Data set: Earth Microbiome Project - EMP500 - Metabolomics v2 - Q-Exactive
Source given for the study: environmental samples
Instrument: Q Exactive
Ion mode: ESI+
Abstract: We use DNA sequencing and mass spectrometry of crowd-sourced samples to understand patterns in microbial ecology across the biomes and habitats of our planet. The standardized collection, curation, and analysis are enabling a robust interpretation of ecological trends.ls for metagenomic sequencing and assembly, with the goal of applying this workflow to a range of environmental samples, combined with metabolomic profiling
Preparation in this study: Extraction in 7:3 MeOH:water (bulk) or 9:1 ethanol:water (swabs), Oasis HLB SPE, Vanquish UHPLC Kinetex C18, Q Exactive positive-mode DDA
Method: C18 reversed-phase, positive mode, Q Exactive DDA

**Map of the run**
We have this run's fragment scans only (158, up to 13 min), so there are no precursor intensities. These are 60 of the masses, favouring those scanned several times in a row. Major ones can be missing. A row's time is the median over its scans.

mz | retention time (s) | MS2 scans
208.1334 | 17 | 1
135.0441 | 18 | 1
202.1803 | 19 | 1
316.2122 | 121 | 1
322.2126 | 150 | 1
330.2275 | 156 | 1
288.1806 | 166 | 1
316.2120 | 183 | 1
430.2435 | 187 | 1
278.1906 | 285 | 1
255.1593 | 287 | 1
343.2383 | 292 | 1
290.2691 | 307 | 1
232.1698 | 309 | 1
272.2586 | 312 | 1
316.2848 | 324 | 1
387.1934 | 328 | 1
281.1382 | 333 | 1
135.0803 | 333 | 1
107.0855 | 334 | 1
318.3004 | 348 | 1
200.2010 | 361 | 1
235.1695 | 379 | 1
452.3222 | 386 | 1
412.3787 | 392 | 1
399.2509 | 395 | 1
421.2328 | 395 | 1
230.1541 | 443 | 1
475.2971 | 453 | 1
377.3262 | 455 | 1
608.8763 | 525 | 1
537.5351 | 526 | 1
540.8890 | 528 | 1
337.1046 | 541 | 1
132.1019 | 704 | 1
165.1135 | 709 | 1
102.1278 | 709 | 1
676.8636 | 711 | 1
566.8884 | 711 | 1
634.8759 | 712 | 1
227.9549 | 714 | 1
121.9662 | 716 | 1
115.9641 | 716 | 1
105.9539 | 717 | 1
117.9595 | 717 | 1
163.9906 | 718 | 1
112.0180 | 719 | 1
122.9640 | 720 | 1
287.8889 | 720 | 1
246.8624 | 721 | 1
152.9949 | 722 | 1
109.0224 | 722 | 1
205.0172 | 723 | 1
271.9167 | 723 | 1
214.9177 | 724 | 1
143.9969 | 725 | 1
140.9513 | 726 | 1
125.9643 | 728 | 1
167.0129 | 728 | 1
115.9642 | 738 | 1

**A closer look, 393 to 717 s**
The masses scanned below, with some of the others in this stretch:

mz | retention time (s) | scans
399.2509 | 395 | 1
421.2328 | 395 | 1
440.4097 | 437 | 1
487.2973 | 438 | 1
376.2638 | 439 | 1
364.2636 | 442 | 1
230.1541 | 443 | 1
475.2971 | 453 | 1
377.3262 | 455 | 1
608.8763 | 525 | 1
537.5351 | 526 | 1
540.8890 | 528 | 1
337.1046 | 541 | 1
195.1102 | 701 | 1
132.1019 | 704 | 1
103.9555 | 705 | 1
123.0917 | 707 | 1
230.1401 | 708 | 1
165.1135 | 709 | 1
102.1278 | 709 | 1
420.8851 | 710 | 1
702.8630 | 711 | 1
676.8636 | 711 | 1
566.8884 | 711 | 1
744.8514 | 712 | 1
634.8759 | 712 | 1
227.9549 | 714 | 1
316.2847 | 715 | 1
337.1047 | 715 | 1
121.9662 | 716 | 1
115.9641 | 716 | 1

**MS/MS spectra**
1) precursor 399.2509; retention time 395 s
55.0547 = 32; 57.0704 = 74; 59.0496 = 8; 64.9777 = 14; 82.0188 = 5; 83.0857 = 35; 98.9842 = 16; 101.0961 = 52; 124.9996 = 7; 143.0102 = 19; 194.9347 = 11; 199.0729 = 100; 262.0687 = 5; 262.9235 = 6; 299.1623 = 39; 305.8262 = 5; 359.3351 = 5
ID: Best structure, with high confidence: Tri(butoxyethyl)phosphate, CCCCOCCOP(=O)(OCCOCCCC)OCCOCCCC (C18H39O7P, [M+H]+). Estimated probability 0.96. Class: Organic phosphoric acids and derivatives.
Assigned peaks:
  299.1623 C12H28O6P+ (C6H12O lost)
  199.0729 C6H16O5P+
  143.0102 C2H8O5P+
  124.9996 C2H6O4P+
  101.0961 C6H13O+
  98.9842 H4O4P+
  83.0857 C6H11+
  59.0496 C3H7O+
  57.0704 C4H9+
  55.0547 C4H7+
Chance of each structure for C18H39O7P [M+H]+:
  Tri(butoxyethyl)phosphate, CCCCOCCOP(=O)(OCCOCCCC)OCCOCCCC 0.96
  none of these 0.04

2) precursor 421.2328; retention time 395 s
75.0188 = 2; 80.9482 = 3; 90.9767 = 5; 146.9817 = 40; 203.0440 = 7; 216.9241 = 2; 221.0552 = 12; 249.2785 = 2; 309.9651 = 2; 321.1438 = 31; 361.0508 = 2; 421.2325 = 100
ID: Appears at about the same time as scan 1, and the two masses fit one molecule, C18H39O7P, as [M+H]+ there and [M+Na]+ here. The ion is then C18H39NaO7P+.
Assigned peaks:
  421.2325 precursor
  321.1438 C12H27NaO6P+ (C6H12O lost)
  221.0552 C6H15NaO5P+
  203.0440 C6H13NaO4P+
  146.9817 C2H5NaO4P+
Chance of each structure for C18H39O7P [M+Na]+:
  Tri(butoxyethyl)phosphate, CCCCOCCOP(=O)(OCCOCCCC)OCCOCCCC 0.17
  none of these 0.83

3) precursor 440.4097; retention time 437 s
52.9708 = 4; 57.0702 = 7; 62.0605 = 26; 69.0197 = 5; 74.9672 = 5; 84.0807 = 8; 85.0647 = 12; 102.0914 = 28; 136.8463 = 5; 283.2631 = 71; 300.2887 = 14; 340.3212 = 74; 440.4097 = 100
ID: C27H54NO3+; most likely C27H53NO3 as [M+H]+. No structure assigned. Estimated probability 0.97.
Assigned peaks:
  440.4097 precursor
  340.3212 C21H42NO2+ (C6H12O lost)
  300.2887 C18H38NO2+ (C9H16O lost)
  283.2631 C18H35O2+ (C9H19NO lost)
  102.0914 C5H12NO+
  85.0647 C5H9O+
  84.0807 C5H10N+
  62.0605 C2H8NO+
  57.0702 C4H9+
Chance of each structure for C27H53NO3 [M+H]+:
  CCCCCCCCCCCCCCCC(=O)OCCN1C(C)(C)CC(O)CC1(C)C (in silico) 0.20
  none of these 0.80

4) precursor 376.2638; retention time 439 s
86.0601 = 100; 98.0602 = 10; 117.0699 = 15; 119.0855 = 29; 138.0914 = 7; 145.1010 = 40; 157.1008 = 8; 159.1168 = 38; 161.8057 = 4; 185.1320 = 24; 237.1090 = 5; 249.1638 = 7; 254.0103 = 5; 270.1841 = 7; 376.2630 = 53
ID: Ion formula probably C26H34NO+. Estimated probability 0.58.
Assigned peaks:
  376.2630 precursor
  270.1841 C18H24NO+ (C8H10 lost)
  249.1638 C19H21+ (C7H13NO lost)
  185.1320 C14H17+ (C12H17NO lost)
  159.1168 C12H15+
  157.1008 C12H13+
  145.1010 C11H13+
  138.0914 C8H12NO+
  119.0855 C9H11+
  117.0699 C9H9+
  98.0602 C5H8NO+
  86.0601 C4H8NO+

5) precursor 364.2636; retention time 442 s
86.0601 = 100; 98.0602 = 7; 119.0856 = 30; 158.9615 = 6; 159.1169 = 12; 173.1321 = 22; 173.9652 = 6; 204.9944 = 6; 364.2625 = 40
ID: The ion is C25H34NO+. Estimated probability 0.96.
Assigned peaks:
  364.2625 precursor
  173.1321 C13H17+ (C12H17NO lost)
  159.1169 C12H15+
  119.0856 C9H11+
  98.0602 C5H8NO+
  86.0601 C4H8NO+

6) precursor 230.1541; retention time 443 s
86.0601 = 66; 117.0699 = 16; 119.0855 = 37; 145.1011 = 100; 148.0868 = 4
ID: The ion is C15H20NO+. Estimated probability 0.99.
Assigned peaks:
  145.1011 C11H13+ (C4H7NO lost)
  119.0855 C9H11+ (C6H9NO lost)
  117.0699 C9H9+ (C6H11NO lost)
  86.0601 C4H8NO+ (C11H12 lost)

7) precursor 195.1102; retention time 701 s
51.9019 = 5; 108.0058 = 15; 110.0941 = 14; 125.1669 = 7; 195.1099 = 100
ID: C8H16N2NaO2+; most likely C8H16N2O2 as [M+Na]+. No structure assigned. Estimated probability 0.90.
Assigned peaks:
  195.1099 precursor
  110.0941 C5H13NNa+ (C3H3NO2 lost)
  108.0058 C3H3NNaO2+ (C5H13N lost)

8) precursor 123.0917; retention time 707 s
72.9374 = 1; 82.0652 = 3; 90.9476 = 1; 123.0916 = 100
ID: The ion is C7H11N2+. Estimated probability 1.00.
Assigned peaks:
  123.0916 precursor
  82.0652 C5H8N+ (C2H3N lost)

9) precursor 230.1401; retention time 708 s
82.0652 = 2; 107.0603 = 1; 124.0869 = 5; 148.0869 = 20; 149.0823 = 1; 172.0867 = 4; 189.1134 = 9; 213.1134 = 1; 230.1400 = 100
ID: The ion is C12H16N5+. Estimated probability 1.00. Class: Diazines.
Assigned peaks:
  230.1400 precursor
  213.1134 C12H13N4+ (NH3 lost)
  189.1134 C10H13N4+ (C2H3N lost)
  172.0867 C10H10N3+ (C2H6N2 lost)
  149.0823 C7H9N4+ (C5H7N lost)
  148.0869 C8H10N3+ (C4H6N2 lost)
  124.0869 C6H10N3+ (C6H6N2 lost)
  107.0603 C6H7N2+ (C6H9N3 lost)
  82.0652 C5H8N+ (C7H8N4 lost)

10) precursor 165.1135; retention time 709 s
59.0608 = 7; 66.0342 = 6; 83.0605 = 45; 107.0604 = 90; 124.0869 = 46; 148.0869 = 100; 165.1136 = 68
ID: The ion is C8H13N4+. Estimated probability 1.00.
Assigned peaks:
  165.1136 precursor
  148.0869 C8H10N3+ (NH3 lost)
  124.0869 C6H10N3+ (C2H3N lost)
  107.0604 C6H7N2+ (C2H6N2 lost)
  83.0605 C4H7N2+ (C4H6N2 lost)
  66.0342 C4H4N+ (C4H9N3 lost)
  59.0608 C2H7N2+ (C6H6N2 lost)

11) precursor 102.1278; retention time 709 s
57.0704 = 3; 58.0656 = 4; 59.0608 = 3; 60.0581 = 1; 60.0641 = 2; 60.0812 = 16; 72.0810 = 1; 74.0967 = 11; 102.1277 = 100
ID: The ion is C6H16N+. Estimated probability 1.00.
Assigned peaks:
  102.1277 precursor
  74.0967 C4H12N+ (C2H4 lost)
  72.0810 C4H10N+ (C2H6 lost)
  60.0812 C3H10N+ (C3H6 lost)
  58.0656 C3H8N+ (C3H8 lost)
  57.0704 C4H9+ (C2H7N lost)

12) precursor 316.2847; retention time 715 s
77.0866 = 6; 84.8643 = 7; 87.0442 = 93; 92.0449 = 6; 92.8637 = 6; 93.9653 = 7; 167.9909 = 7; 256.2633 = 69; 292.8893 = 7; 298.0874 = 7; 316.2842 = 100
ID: The ion is C18H38NO3+. Estimated probability 0.99.
Assigned peaks:
  316.2842 precursor
  256.2633 C16H34NO+ (C2H4O2 lost)
  87.0442 C4H7O2+
Chance of each structure for C18H37NO3 [M+H]+:
  2-[dodecyl(2-hydroxyethyl)amino]ethyl acetate, CCCCCCCCCCCCN(CCO)CCOC(C)=O 0.11
  none of these 0.89

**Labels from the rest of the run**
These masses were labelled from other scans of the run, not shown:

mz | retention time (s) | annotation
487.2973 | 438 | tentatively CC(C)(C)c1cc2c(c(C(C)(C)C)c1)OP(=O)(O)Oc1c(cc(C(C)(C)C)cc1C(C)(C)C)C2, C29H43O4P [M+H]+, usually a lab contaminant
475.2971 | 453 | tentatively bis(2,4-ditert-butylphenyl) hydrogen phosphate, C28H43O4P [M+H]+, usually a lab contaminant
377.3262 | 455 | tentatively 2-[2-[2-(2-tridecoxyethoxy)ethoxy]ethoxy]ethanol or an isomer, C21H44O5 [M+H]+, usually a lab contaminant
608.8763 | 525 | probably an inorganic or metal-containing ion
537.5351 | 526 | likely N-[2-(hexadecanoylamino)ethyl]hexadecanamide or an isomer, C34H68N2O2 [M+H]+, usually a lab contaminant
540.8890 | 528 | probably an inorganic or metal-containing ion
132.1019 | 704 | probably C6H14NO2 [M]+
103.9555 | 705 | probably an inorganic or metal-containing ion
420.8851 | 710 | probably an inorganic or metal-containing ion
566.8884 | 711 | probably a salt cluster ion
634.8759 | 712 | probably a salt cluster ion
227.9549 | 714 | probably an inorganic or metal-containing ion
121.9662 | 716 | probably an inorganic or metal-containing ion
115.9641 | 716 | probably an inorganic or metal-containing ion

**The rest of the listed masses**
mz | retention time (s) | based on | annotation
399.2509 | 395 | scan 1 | Tri(butoxyethyl)phosphate, C18H39O7P [M+H]+, usually a lab contaminant
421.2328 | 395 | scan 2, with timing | probably [M+Na]+ of the molecule that gives 399.2509 (Tri(butoxyethyl)phosphate), usually a lab contaminant
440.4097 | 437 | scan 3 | probably C27H53NO3 [M+H]+
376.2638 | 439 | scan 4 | tentatively C26H34NO+
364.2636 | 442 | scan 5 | C25H34NO+
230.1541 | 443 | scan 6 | C15H20NO+
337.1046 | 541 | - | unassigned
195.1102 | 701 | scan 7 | probably C8H16N2O2 [M+Na]+
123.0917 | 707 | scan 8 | C7H11N2+
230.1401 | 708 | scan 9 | C12H16N5+
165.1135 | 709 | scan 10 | C8H13N4+
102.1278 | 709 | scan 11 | C6H16N+
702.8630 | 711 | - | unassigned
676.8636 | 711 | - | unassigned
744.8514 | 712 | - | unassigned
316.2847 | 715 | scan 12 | C18H38NO3+
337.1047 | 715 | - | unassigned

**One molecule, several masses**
- At 395 s, 2 masses probably come from one molecule, Tri(butoxyethyl)phosphate (C18H39O7P), usually a lab contaminant: 399.2509 [M+H]+ and 421.2328 [M+Na]+.